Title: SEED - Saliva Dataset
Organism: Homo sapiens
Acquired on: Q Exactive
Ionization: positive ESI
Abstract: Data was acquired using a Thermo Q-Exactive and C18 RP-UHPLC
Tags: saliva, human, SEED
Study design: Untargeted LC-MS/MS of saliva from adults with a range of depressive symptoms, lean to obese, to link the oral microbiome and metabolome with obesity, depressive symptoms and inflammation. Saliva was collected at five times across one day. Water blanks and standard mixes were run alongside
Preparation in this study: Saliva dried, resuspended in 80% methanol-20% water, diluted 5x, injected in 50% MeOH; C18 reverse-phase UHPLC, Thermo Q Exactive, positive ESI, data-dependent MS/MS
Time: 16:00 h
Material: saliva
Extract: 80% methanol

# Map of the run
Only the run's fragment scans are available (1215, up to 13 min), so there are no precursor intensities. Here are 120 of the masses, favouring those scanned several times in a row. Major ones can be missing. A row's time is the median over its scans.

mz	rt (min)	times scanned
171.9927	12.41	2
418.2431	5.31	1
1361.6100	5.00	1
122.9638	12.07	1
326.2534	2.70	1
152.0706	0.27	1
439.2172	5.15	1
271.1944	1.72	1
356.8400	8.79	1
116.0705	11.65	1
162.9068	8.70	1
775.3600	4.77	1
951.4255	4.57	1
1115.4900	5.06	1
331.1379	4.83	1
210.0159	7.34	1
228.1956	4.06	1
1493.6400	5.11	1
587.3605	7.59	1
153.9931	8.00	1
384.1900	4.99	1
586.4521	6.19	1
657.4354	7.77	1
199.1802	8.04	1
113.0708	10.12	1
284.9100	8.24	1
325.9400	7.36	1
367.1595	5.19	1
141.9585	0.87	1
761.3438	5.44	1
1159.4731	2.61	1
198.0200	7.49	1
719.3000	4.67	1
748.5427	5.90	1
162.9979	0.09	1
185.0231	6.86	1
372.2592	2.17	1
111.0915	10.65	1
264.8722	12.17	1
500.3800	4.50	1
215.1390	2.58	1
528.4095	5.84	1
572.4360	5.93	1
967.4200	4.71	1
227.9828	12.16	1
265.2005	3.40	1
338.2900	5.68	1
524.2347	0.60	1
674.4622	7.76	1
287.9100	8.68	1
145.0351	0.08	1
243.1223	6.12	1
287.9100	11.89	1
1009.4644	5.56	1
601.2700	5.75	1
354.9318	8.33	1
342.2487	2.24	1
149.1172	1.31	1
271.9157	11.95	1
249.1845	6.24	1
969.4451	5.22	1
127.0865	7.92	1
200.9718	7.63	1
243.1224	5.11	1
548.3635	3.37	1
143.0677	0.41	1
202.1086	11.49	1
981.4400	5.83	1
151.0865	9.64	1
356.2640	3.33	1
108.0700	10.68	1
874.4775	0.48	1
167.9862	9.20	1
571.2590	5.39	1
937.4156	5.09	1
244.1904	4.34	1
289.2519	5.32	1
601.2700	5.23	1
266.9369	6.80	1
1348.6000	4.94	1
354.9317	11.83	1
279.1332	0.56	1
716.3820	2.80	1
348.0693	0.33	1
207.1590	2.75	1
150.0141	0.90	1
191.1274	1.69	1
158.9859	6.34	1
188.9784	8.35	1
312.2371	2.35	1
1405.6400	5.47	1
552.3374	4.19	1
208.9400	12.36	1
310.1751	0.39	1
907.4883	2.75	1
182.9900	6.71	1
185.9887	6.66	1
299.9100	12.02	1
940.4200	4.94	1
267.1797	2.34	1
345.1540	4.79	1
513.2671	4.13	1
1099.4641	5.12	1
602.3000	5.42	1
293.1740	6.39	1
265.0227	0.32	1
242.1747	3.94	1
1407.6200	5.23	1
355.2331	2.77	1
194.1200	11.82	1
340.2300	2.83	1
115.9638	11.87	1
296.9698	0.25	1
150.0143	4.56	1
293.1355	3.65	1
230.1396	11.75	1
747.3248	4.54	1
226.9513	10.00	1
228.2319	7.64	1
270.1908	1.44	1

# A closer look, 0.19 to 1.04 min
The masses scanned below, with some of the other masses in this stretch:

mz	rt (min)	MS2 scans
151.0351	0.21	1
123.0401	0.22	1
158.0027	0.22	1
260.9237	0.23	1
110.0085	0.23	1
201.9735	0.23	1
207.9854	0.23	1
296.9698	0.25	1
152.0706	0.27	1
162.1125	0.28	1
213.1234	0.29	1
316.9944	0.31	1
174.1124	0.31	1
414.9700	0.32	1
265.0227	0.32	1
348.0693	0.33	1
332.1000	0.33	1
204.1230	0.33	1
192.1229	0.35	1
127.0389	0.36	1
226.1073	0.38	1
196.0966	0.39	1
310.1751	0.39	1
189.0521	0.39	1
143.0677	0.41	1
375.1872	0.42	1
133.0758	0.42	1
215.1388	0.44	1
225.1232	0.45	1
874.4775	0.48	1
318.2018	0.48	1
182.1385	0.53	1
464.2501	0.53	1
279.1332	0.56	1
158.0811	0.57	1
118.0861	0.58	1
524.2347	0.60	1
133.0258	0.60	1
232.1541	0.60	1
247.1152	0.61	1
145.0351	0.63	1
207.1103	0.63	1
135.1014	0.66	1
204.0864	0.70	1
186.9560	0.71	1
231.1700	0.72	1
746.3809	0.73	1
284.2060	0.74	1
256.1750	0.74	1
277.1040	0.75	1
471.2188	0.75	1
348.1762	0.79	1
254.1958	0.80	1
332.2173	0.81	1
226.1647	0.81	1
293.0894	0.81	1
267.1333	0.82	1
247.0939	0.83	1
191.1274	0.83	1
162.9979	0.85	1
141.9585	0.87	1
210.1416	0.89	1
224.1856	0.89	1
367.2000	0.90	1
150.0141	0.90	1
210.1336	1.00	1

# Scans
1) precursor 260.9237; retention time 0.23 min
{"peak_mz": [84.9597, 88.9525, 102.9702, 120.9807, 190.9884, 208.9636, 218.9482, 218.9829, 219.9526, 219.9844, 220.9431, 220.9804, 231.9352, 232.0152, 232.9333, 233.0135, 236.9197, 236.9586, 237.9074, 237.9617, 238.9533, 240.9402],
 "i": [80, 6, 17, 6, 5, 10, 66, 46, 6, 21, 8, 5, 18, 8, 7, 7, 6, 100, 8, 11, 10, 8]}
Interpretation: Reads as inorganic or metal-containing ion.

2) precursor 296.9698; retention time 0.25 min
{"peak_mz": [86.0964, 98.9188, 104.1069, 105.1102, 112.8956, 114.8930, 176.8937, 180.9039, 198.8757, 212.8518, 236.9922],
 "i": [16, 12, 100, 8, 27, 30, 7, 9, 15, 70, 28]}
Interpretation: By mass alone: 86.0964 C5H12N+. Often a marker: 86.0964 (leucine or isoleucine immonium); isomers are possible. Formula: undetermined. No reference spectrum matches.

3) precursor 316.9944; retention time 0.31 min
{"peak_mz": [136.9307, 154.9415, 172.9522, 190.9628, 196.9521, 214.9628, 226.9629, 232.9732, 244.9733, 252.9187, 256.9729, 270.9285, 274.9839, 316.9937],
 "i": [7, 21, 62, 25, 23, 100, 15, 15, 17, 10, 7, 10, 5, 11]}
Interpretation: Reads as inorganic or metal-containing ion.

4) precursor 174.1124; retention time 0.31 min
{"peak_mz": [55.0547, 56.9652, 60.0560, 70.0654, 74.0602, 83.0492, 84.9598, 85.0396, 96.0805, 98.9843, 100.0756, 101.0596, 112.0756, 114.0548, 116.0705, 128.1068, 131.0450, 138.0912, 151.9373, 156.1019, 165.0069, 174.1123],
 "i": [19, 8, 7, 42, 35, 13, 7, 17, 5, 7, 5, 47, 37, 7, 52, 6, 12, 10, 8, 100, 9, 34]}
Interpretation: The ion is C8H16NO3+.
Assigned peaks: 174.1123 = C8H16NO3+ precursor; 156.1019 = C8H14NO2+ (loss of H2O); 138.0912 = C8H12NO+ (loss of 2 H2O); 128.1068 = C7H14NO+ (loss of CH2O2); 116.0705 = C5H10NO2+ (loss of C3H6O); 114.0548 = C5H8NO2+ (loss of C3H8O); 112.0756 = C6H10NO+ (loss of C2H6O2); 101.0596 = C5H9O2+ (loss of C3H7NO); 100.0756 = C5H10NO+ (loss of C3H6O2); 96.0805 = C6H10N+ (loss of C2H6O3); 83.0492 = C5H7O+ (loss of C3H9NO2); 74.0602 = C3H8NO+ (loss of C5H8O2); 70.0654 = C4H8N+ (loss of C4H8O3); 55.0547 = C4H7+ (loss of C4H9NO3)

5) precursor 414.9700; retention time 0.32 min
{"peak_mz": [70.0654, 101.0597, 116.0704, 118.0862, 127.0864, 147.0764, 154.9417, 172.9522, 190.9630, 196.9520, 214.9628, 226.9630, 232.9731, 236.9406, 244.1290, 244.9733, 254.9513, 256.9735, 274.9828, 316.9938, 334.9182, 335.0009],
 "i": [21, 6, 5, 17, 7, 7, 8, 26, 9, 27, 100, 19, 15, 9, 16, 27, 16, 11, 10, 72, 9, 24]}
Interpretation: Reads as inorganic or metal-containing ion.

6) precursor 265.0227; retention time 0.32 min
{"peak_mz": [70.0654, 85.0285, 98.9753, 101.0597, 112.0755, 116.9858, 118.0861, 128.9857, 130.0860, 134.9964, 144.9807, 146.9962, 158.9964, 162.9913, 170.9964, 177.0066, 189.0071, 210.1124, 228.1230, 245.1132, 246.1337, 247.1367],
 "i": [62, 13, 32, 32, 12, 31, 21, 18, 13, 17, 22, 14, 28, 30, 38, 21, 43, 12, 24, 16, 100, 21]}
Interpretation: Probably not a sample metabolite as such: calcium adduct ion, CaC7H13O8+. A better scan would help confirm this.

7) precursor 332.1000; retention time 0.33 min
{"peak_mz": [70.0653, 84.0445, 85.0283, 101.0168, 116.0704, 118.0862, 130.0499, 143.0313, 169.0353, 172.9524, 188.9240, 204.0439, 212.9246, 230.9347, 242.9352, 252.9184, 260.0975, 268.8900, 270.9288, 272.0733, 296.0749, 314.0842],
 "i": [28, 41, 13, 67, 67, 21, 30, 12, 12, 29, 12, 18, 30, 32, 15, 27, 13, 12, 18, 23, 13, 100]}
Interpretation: By mass alone: 130.0499 C5H8NO3+, 118.0862 C5H12NO2+, 116.0704 C5H10NO2+, 85.0283 C4H5O2+, 84.0445 C4H6NO+, 70.0653 C4H8N+. Often a marker: 84.0445 (glutamate or glutamine fragment), 70.0653 (proline immonium); isomers are possible. Formula: undetermined. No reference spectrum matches.

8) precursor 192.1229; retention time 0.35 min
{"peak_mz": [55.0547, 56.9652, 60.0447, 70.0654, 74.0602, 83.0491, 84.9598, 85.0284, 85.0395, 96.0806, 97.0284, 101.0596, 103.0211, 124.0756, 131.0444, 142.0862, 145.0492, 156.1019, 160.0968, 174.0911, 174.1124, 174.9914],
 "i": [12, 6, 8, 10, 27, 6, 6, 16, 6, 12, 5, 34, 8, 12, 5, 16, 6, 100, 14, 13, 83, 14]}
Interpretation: Ion C8H18NO4+, likely [M+H]+ of C8H17NO4; structure open.
Assigned peaks: 174.1124 = C8H16NO3+ (loss of H2O); 160.0968 = C7H14NO3+ (loss of CH4O); 156.1019 = C8H14NO2+ (loss of 2 H2O); 142.0862 = C7H12NO2+; 124.0756 = C7H10NO+; 101.0596 = C5H9O2+ (loss of C3H9NO2); 97.0284 = C5H5O2+; 96.0806 = C6H10N+; 85.0284 = C4H5O2+; 83.0491 = C5H7O+; 74.0602 = C3H8NO+ (loss of C5H10O3); 70.0654 = C4H8N+ (loss of C4H10O4); 60.0447 = C2H6NO+ (loss of C6H12O3); 55.0547 = C4H7+ (loss of C4H11NO4)

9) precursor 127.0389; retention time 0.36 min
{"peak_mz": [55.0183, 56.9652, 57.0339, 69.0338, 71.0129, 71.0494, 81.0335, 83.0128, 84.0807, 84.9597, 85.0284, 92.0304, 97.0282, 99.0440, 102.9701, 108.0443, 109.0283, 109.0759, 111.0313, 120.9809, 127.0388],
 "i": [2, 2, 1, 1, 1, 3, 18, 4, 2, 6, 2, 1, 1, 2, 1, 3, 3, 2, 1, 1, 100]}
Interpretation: The ion is C6H7O3+.
Assigned peaks: 127.0388 = C6H7O3+ precursor; 109.0283 = C6H5O2+ (loss of H2O); 99.0440 = C5H7O2+ (loss of CO); 97.0282 = C5H5O2+ (loss of CH2O); 85.0284 = C4H5O2+ (loss of C2H2O); 83.0128 = C4H3O2+ (loss of C2H4O); 81.0335 = C5H5O+ (loss of CH2O2); 71.0494 = C4H7O+ (loss of C2O2); 71.0129 = C3H3O2+ (loss of C3H4O); 69.0338 = C4H5O+ (loss of C2H2O2); 57.0339 = C3H5O+ (loss of C3H2O2); 55.0183 = C3H3O+ (loss of C3H4O2)

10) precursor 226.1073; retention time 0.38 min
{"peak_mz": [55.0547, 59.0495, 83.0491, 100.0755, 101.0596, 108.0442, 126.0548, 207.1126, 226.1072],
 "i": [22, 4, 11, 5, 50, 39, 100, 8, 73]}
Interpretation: Ion C11H16NO4+, likely [M+H]+ of C11H15NO4; structure open.
Assigned peaks: 226.1072 = C11H16NO4+ precursor; 126.0548 = C6H8NO2+ (loss of C5H8O2); 108.0442 = C6H6NO+ (loss of C5H10O3); 101.0596 = C5H9O2+ (loss of C6H7NO2); 100.0755 = C5H10NO+ (loss of C6H6O3); 83.0491 = C5H7O+ (loss of C6H9NO3); 59.0495 = C3H7O+ (loss of C8H9NO3); 55.0547 = C4H7+ (loss of C7H9NO4)
Structure candidates for C11H15NO4 [M+H]+, most likely first: 5-(3-hydroxy-2-methyl-4-oxo-1-pyridinyl)pentanoic acid, Cc1c(O)c(=O)ccn1CCCCC(=O)O (24%); not listed (76%)

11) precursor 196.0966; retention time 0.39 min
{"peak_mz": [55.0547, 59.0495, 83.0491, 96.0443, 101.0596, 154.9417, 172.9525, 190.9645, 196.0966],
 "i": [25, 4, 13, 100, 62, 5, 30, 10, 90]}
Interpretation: The ion is C10H14NO3+.
Assigned peaks: 196.0966 = C10H14NO3+ precursor; 101.0596 = C5H9O2+ (loss of C5H5NO); 96.0443 = C5H6NO+ (loss of C5H8O2); 83.0491 = C5H7O+ (loss of C5H7NO2); 59.0495 = C3H7O+ (loss of C7H7NO2); 55.0547 = C4H7+ (loss of C6H7NO3)
Structure candidates for C10H13NO3 [M+H]+, most likely first: 5-(4-oxo-1-pyridinyl)pentanoic acid, O=C(O)CCCCn1ccc(=O)cc1 (14%); O=C([O-])CCCC[n+]1cccc(O)c1 (in silico) (3%); not listed (83%)

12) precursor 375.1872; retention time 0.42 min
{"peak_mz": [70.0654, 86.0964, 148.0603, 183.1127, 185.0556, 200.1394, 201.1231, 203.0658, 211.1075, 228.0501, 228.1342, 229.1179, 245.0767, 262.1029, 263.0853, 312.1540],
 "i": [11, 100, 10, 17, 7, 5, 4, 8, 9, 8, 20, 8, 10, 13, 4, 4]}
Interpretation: Ion C15H27N4O7+, likely [M+H]+ of C15H26N4O7; structure open.
Assigned peaks: 312.1540 = C14H22N3O5+ (loss of CH5NO2); 262.1029 = C9H16N3O6+ (loss of C6H11NO); 245.0767 = C9H13N2O6+ (loss of C6H14N2O); 229.1179 = C10H17N2O4+ (loss of C5H10N2O3); 228.1342 = C10H18N3O3+ (loss of C5H9NO4); 228.0501 = C9H10NO6+ (loss of C6H17N3O); 211.1075 = C10H15N2O3+ (loss of C5H12N2O4); 203.0658 = C7H11N2O5+ (loss of C8H16N2O2); 201.1231 = C9H17N2O3+ (loss of C6H10N2O4); 200.1394 = C9H18N3O2+ (loss of C6H9NO5); 185.0556 = C7H9N2O4+ (loss of C8H18N2O3); 183.1127 = C9H15N2O2+ (loss of C6H12N2O5); 148.0603 = C5H10NO4+; 86.0964 = C5H12N+; 70.0654 = C4H8N+
Structure candidates for C15H26N4O7 [M+H]+, most likely first: Leu-Asn-Glu, CC(C)CC(N)C(=O)NC(CC(N)=O)C(=O)NC(CCC(=O)O)C(=O)O (27%); Ile-Asn-Glu, CCC(C)C(N)C(=O)NC(CC(N)=O)C(=O)NC(CCC(=O)O)C(=O)O (6%); not listed (67%)

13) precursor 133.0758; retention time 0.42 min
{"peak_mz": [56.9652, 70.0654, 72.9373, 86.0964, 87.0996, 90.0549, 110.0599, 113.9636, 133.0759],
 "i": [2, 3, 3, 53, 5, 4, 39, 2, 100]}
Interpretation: Ion formula probably C8H9N2+. Possibly formed in the source.

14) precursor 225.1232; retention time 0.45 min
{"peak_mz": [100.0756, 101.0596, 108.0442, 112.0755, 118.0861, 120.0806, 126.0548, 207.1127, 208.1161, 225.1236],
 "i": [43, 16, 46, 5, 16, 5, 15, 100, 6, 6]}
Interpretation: Ion C11H17N2O3+, likely [M+H]+ of C11H16N2O3; structure open.
Assigned peaks: 225.1236 = C11H17N2O3+ precursor; 207.1127 = C11H15N2O2+ (loss of H2O); 126.0548 = C6H8NO2+ (loss of C5H9NO); 120.0806 = C8H10N+ (loss of C3H7NO3); 118.0861 = C5H12NO2+ (loss of C6H5NO); 112.0755 = C6H10NO+ (loss of C5H7NO2); 108.0442 = C6H6NO+ (loss of C5H11NO2); 101.0596 = C5H9O2+ (loss of C6H8N2O); 100.0756 = C5H10NO+ (loss of C6H7NO2)

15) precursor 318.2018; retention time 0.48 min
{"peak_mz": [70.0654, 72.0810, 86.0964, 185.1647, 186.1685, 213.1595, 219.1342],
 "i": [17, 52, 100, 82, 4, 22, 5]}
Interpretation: Ion C14H28N3O5+, likely [M+H]+ of C14H27N3O5; structure open. Class: Polypeptides.
Assigned peaks: 219.1342 = C9H19N2O4+ (loss of C5H9NO); 213.1595 = C11H21N2O2+ (loss of C3H7NO3); 185.1647 = C10H21N2O+ (loss of C4H7NO4); 86.0964 = C5H12N+; 72.0810 = C4H10N+; 70.0654 = C4H8N+
Structure candidates for C14H27N3O5 [M+H]+, most likely first: Val-Ile-Ser, CCC(C)C(NC(=O)C(N)C(C)C)C(=O)NC(CO)C(=O)O (13%); Val-Leu-Ser, CC(C)CC(NC(=O)C(N)C(C)C)C(=O)NC(CO)C(=O)O (6%); Ile-Val-Ser, CCC(C)C(N)C(=O)NC(C(=O)NC(CO)C(=O)O)C(C)C (6%); Leu-Val-Ser, CC(C)CC(N)C(=O)NC(C(=O)NC(CO)C(=O)O)C(C)C (3%); not listed (72%)

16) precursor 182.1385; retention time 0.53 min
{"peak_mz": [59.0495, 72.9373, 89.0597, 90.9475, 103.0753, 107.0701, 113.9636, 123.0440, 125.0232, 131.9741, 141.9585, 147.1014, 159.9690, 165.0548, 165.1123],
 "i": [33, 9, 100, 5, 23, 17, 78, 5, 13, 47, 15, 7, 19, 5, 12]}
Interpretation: Ion C7H20NO4+, likely [M+NH4]+ of C7H16O4; structure open. Class: Organooxygen compounds.
Assigned peaks: 165.1123 = C7H17O4+ (loss of NH3); 147.1014 = C7H15O3+ (loss of H2O + NH3); 107.0701 = C4H11O3+ (loss of C3H9NO); 103.0753 = C5H11O2+; 89.0597 = C4H9O2+; 59.0495 = C3H7O+
Structure candidates for C7H16O4 [M+NH4]+, most likely first: Triethylene glycol monomethyl ether, COCCOCCOCCO (28%); 1-[2-(2-hydroxyethoxy)ethoxy]propan-2-ol, CC(O)COCCOCCO (13%); 3-[2-(2-hydroxyethoxy)ethoxy]propan-1-ol, OCCCOCCOCCO (7%); 2-[2-(2-hydroxyethoxy)ethoxy]propan-1-ol, CC(CO)OCCOCCO (in silico) (3%); not listed (49%)

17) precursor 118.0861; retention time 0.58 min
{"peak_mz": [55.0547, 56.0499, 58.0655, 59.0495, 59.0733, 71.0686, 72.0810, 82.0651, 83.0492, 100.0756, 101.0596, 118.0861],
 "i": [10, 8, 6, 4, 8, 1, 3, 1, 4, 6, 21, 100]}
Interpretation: Level 3: C5H11NO2 | [M+H]+ | 5-aminopentanoate or isomer | C(CCN)CC(=O)O The isomer 3-Amino-2,2-dimethylpropanoic acid (CC(C)(CN)C(=O)O) fits about as well. Belongs to Carboxylic acids and derivatives.
Assigned peaks: 118.0861 = C5H12NO2+ precursor; 101.0596 = C5H9O2+ (loss of NH3); 100.0756 = C5H10NO+ (loss of H2O); 83.0492 = C5H7O+ (loss of H2O + NH3); 82.0651 = C5H8N+ (loss of 2 H2O); 72.0810 = C4H10N+ (loss of CH2O2); 59.0495 = C3H7O+ (loss of C2H5NO); 58.0655 = C3H8N+ (loss of C2H4O2); 56.0499 = C3H6N+ (loss of C2H6O2); 55.0547 = C4H7+ (loss of CH5NO2)

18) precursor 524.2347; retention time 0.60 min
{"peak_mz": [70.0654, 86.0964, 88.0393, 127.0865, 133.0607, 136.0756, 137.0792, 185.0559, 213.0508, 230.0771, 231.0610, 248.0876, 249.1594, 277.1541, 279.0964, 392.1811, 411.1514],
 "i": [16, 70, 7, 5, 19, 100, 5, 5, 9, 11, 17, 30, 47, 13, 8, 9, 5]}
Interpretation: Ion C23H34N5O9+, likely [M+H]+ of C23H33N5O9; structure open. Class: Polypeptides.
Assigned peaks: 411.1514 = C17H23N4O8+ (loss of C6H11NO); 392.1811 = C19H26N3O6+ (loss of C4H8N2O3); 279.0964 = C13H15N2O5+; 277.1541 = C15H21N2O3+; 249.1594 = C14H21N2O2+; 248.0876 = C8H14N3O6+; 231.0610 = C8H11N2O6+; 230.0771 = C8H12N3O5+; 213.0508 = C8H9N2O5+; 185.0559 = C7H9N2O4+; 136.0756 = C8H10NO+; 133.0607 = C4H9N2O3+; 127.0865 = C6H11N2O+; 88.0393 = C3H6NO2+; 86.0964 = C5H12N+; 70.0654 = C4H8N+

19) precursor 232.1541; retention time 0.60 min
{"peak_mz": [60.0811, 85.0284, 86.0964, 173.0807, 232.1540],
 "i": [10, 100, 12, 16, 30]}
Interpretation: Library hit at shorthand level: CAR 4:0 | C11H22NO4 | [M]+. Compound class: acylcarnitine.
Assigned peaks: 232.1540 = C11H22NO4+ precursor; 173.0807 = C8H13O4+ (loss of C3H9N); 85.0284 = C4H5O2+ (loss of C7H17NO2); 60.0811 = C3H10N+ (loss of C8H12O4)

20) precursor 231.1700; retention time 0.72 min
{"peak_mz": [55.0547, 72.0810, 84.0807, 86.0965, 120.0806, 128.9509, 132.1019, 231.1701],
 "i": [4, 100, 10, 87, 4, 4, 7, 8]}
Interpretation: Tentative: ValylIsoleucine (C11H22N2O3, [M+H]+), CCC(C)C(NC(=O)C(N)C(C)C)C(=O)O, or a close isomer.
Assigned peaks: 231.1701 = C11H23N2O3+ precursor; 132.1019 = C6H14NO2+ (loss of C5H9NO); 86.0965 = C5H12N+ (loss of C6H11NO3); 84.0807 = C5H10N+ (loss of C6H13NO3); 72.0810 = C4H10N+ (loss of C7H13NO3); 55.0547 = C4H7+ (loss of C7H16N2O3)

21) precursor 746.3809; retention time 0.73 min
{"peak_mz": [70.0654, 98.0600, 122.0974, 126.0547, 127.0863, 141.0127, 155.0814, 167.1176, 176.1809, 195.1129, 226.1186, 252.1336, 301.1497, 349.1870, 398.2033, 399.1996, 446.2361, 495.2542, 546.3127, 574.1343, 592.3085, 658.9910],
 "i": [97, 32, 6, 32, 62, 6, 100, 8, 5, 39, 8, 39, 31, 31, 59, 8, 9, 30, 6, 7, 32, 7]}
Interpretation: Ion C34H52N9O10+, likely [M+H]+ of C34H51N9O10; structure open.
Assigned peaks: 252.1336 = C12H18N3O3+; 226.1186 = C10H16N3O3+; 195.1129 = C10H15N2O2+; 167.1176 = C9H15N2O+; 155.0814 = C7H11N2O2+; 127.0863 = C6H11N2O+; 126.0547 = C6H8NO2+; 98.0600 = C5H8NO+; 70.0654 = C4H8N+

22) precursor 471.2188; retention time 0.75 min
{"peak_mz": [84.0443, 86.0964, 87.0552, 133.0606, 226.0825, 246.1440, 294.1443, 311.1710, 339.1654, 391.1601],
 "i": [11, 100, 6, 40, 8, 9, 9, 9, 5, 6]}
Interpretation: Ion C19H31N6O8+, likely [M+H]+ of C19H30N6O8; structure open. Class: Polypeptides.
Assigned peaks: 391.1601 = C18H23N4O6+; 339.1654 = C15H23N4O5+ (loss of C4H8N2O3); 294.1443 = C14H20N3O4+ (loss of C5H11N3O4); 246.1440 = C10H20N3O4+; 226.0825 = C9H12N3O4+; 133.0606 = C4H9N2O3+; 87.0552 = C3H7N2O+; 86.0964 = C5H12N+; 84.0443 = C4H6NO+
Structure candidates for C19H30N6O8 [M+H]+, most likely first: CC(C)CC(NC(=O)C(CC(N)=O)NC(=O)C1CCC(=O)N1)C(=O)NC(CC(N)=O)C(=O)O (in silico) (20%); not listed (80%)

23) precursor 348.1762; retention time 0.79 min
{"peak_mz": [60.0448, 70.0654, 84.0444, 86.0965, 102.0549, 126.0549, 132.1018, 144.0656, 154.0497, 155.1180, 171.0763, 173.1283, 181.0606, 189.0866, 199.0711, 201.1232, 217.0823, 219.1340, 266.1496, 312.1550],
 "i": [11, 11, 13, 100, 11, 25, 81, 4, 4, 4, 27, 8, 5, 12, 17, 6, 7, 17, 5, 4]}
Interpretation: Ion C14H26N3O7+, likely [M+H]+ of C14H25N3O7; structure open. Class: Polypeptides.
Assigned peaks: 312.1550 = C14H22N3O5+ (loss of 2 H2O); 266.1496 = C13H20N3O3+; 219.1340 = C9H19N2O4+ (loss of C5H7NO3); 217.0823 = C8H13N2O5+ (loss of C6H13NO2); 201.1232 = C9H17N2O3+ (loss of C5H9NO4); 199.0711 = C8H11N2O4+ (loss of C6H15NO3); 189.0866 = C7H13N2O4+ (loss of C7H13NO3); 181.0606 = C8H9N2O3+; 173.1283 = C8H17N2O2+ (loss of C6H9NO5); 171.0763 = C7H11N2O3+ (loss of C7H15NO4); 155.1180 = C8H15N2O+ (loss of C6H11NO6); 154.0497 = C7H8NO3+ (loss of C7H18N2O4); 144.0656 = C6H10NO3+; 132.1018 = C6H14NO2+; 126.0549 = C6H8NO2+; 102.0549 = C4H8NO2+; 86.0965 = C5H12N+; 84.0444 = C4H6NO+; 70.0654 = C4H8N+; 60.0448 = C2H6NO+
Structure candidates for C14H25N3O7 [M+H]+, most likely first: Glu-Ser-Leu, CC(C)CC(NC(=O)C(CO)NC(=O)C(N)CCC(=O)O)C(=O)O (10%); Glu-Ser-Ile, CCC(C)C(NC(=O)C(CO)NC(=O)C(N)CCC(=O)O)C(=O)O (4%); not listed (86%)

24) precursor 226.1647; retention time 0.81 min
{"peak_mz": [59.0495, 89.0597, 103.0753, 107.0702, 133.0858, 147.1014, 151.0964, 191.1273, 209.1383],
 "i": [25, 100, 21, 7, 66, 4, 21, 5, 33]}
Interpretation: Ion C9H24NO5+, likely [M+NH4]+ of C9H20O5; structure open. Class: Organooxygen compounds.
Assigned peaks: 209.1383 = C9H21O5+ (loss of NH3); 191.1273 = C9H19O4+ (loss of H2O + NH3); 151.0964 = C6H15O4+ (loss of C3H9NO); 147.1014 = C7H15O3+; 133.0858 = C6H13O3+; 107.0702 = C4H11O3+ (loss of C5H13NO2); 103.0753 = C5H11O2+; 89.0597 = C4H9O2+; 59.0495 = C3H7O+
Structure candidates for C9H20O5 [M+NH4]+, most likely first: COCCOCCOCCOCCO (45%); 3-[2-[2-(2-hydroxyethoxy)ethoxy]ethoxy]propan-1-ol, OCCCOCCOCCOCCO (in silico) (5%); 1-[2-[2-(2-hydroxyethoxy)ethoxy]ethoxy]propan-2-ol, CC(O)COCCOCCOCCO (in silico) (3%); not listed (47%)

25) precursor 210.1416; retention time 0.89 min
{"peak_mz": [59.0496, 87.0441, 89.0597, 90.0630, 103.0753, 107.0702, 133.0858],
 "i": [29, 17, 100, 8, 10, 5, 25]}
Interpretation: Ion C9H21O5+, likely [M+H]+ of C9H20O5; structure open. Class: Organooxygen compounds. What was isolated is the M+1 isotope of that ion.

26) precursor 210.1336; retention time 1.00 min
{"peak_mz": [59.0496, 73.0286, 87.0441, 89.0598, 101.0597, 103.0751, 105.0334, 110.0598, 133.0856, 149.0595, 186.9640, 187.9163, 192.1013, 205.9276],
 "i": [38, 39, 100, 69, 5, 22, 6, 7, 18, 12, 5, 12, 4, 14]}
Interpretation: Ion formula probably C8H20NO5+.
Assigned peaks: 133.0856 = C6H13O3+ (loss of C2H7NO2); 110.0598 = C6H8NO+; 105.0334 = C7H5O+; 103.0751 = C5H11O2+ (loss of C3H9NO3); 101.0597 = C5H9O2+; 89.0598 = C4H9O2+ (loss of C4H11NO3); 87.0441 = C4H7O2+; 73.0286 = C3H5O2+; 59.0496 = C3H7O+ (loss of C5H13NO4)

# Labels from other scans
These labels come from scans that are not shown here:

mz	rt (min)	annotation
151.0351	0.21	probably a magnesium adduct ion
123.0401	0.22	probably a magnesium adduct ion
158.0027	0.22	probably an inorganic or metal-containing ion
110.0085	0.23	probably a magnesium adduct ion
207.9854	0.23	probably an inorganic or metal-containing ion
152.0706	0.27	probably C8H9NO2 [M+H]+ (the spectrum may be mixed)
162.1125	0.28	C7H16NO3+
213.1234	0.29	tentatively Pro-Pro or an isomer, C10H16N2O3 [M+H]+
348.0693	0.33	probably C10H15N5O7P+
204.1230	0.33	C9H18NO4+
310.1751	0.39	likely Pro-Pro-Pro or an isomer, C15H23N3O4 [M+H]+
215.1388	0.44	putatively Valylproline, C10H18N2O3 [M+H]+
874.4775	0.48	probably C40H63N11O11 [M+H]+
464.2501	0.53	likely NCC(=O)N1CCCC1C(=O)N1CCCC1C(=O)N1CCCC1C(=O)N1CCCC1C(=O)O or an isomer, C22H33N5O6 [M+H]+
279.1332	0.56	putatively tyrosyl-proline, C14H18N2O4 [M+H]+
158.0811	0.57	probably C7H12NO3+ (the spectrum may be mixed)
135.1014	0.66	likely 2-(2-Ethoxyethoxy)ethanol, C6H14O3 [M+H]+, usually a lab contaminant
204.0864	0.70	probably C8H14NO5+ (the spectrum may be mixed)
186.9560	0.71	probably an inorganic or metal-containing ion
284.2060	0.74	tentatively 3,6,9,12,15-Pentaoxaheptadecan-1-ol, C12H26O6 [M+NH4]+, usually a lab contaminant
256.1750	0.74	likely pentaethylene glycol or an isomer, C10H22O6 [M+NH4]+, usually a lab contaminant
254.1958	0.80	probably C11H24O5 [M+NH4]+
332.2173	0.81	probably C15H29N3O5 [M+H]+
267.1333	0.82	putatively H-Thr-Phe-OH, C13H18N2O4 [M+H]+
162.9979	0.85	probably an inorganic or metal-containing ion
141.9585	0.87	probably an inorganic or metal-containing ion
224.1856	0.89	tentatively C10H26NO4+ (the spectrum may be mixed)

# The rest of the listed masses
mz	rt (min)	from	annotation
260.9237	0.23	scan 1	probably an inorganic or metal-containing ion
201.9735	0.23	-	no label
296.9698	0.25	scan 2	no label
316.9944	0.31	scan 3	probably an inorganic or metal-containing ion
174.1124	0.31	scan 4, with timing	probably [M+H-H2O]+ of the molecule that gives 192.1229 (C8H17NO4)
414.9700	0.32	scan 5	probably an inorganic or metal-containing ion
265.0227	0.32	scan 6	probably a calcium adduct ion
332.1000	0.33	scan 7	no label
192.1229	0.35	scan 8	probably C8H17NO4 [M+H]+
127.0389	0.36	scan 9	C6H7O3+
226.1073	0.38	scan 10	probably C11H15NO4 [M+H]+
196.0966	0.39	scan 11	C10H14NO3+
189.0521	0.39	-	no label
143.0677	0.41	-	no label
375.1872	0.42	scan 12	probably C15H26N4O7 [M+H]+
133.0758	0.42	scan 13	tentatively C8H9N2+
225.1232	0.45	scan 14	probably C11H16N2O3 [M+H]+
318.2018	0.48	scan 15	probably C14H27N3O5 [M+H]+
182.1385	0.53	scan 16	probably C7H16O4 [M+NH4]+
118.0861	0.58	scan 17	tentatively 5-aminopentanoate or an isomer, C5H11NO2 [M+H]+
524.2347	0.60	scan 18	probably C23H33N5O9 [M+H]+
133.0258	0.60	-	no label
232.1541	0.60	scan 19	putatively CAR 4:0, C11H22NO4 [M]+
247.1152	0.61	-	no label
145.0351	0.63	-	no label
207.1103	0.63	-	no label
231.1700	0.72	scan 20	tentatively ValylIsoleucine or an isomer, C11H22N2O3 [M+H]+
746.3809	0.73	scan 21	probably C34H51N9O10 [M+H]+
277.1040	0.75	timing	probably [M+K]+ of the molecule that gives 256.1750 (likely pentaethylene glycol or an isomer), usually a lab contaminant
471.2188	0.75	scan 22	probably C19H30N6O8 [M+H]+
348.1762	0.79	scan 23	probably C14H25N3O7 [M+H]+
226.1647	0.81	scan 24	probably C9H20O5 [M+NH4]+
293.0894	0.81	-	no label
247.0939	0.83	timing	probably [M+K]+ of the molecule that gives 226.1647 (C9H20O5)
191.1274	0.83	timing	probably [M+H-H2O]+ of the molecule that gives 226.1647 (C9H20O5)
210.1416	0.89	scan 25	perhaps an isotope peak of C9H21O5+
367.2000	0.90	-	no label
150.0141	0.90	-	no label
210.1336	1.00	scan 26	tentatively C8H20NO5+

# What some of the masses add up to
- At 0.35 min, 2 masses probably come from one molecule, C8H17NO4: 192.1229 [M+H]+ and 174.1124 [M+H-H2O]+.
- At 0.74 min, 2 masses probably come from one molecule, likely pentaethylene glycol or an isomer (C10H22O6), usually a lab contaminant: 256.1750 [M+NH4]+ and 277.1040 [M+K]+.
- At 0.81 min, 3 masses probably come from one molecule, C9H20O5: 226.1647 [M+NH4]+, 247.0939 [M+K]+ and 191.1274 [M+H-H2O]+.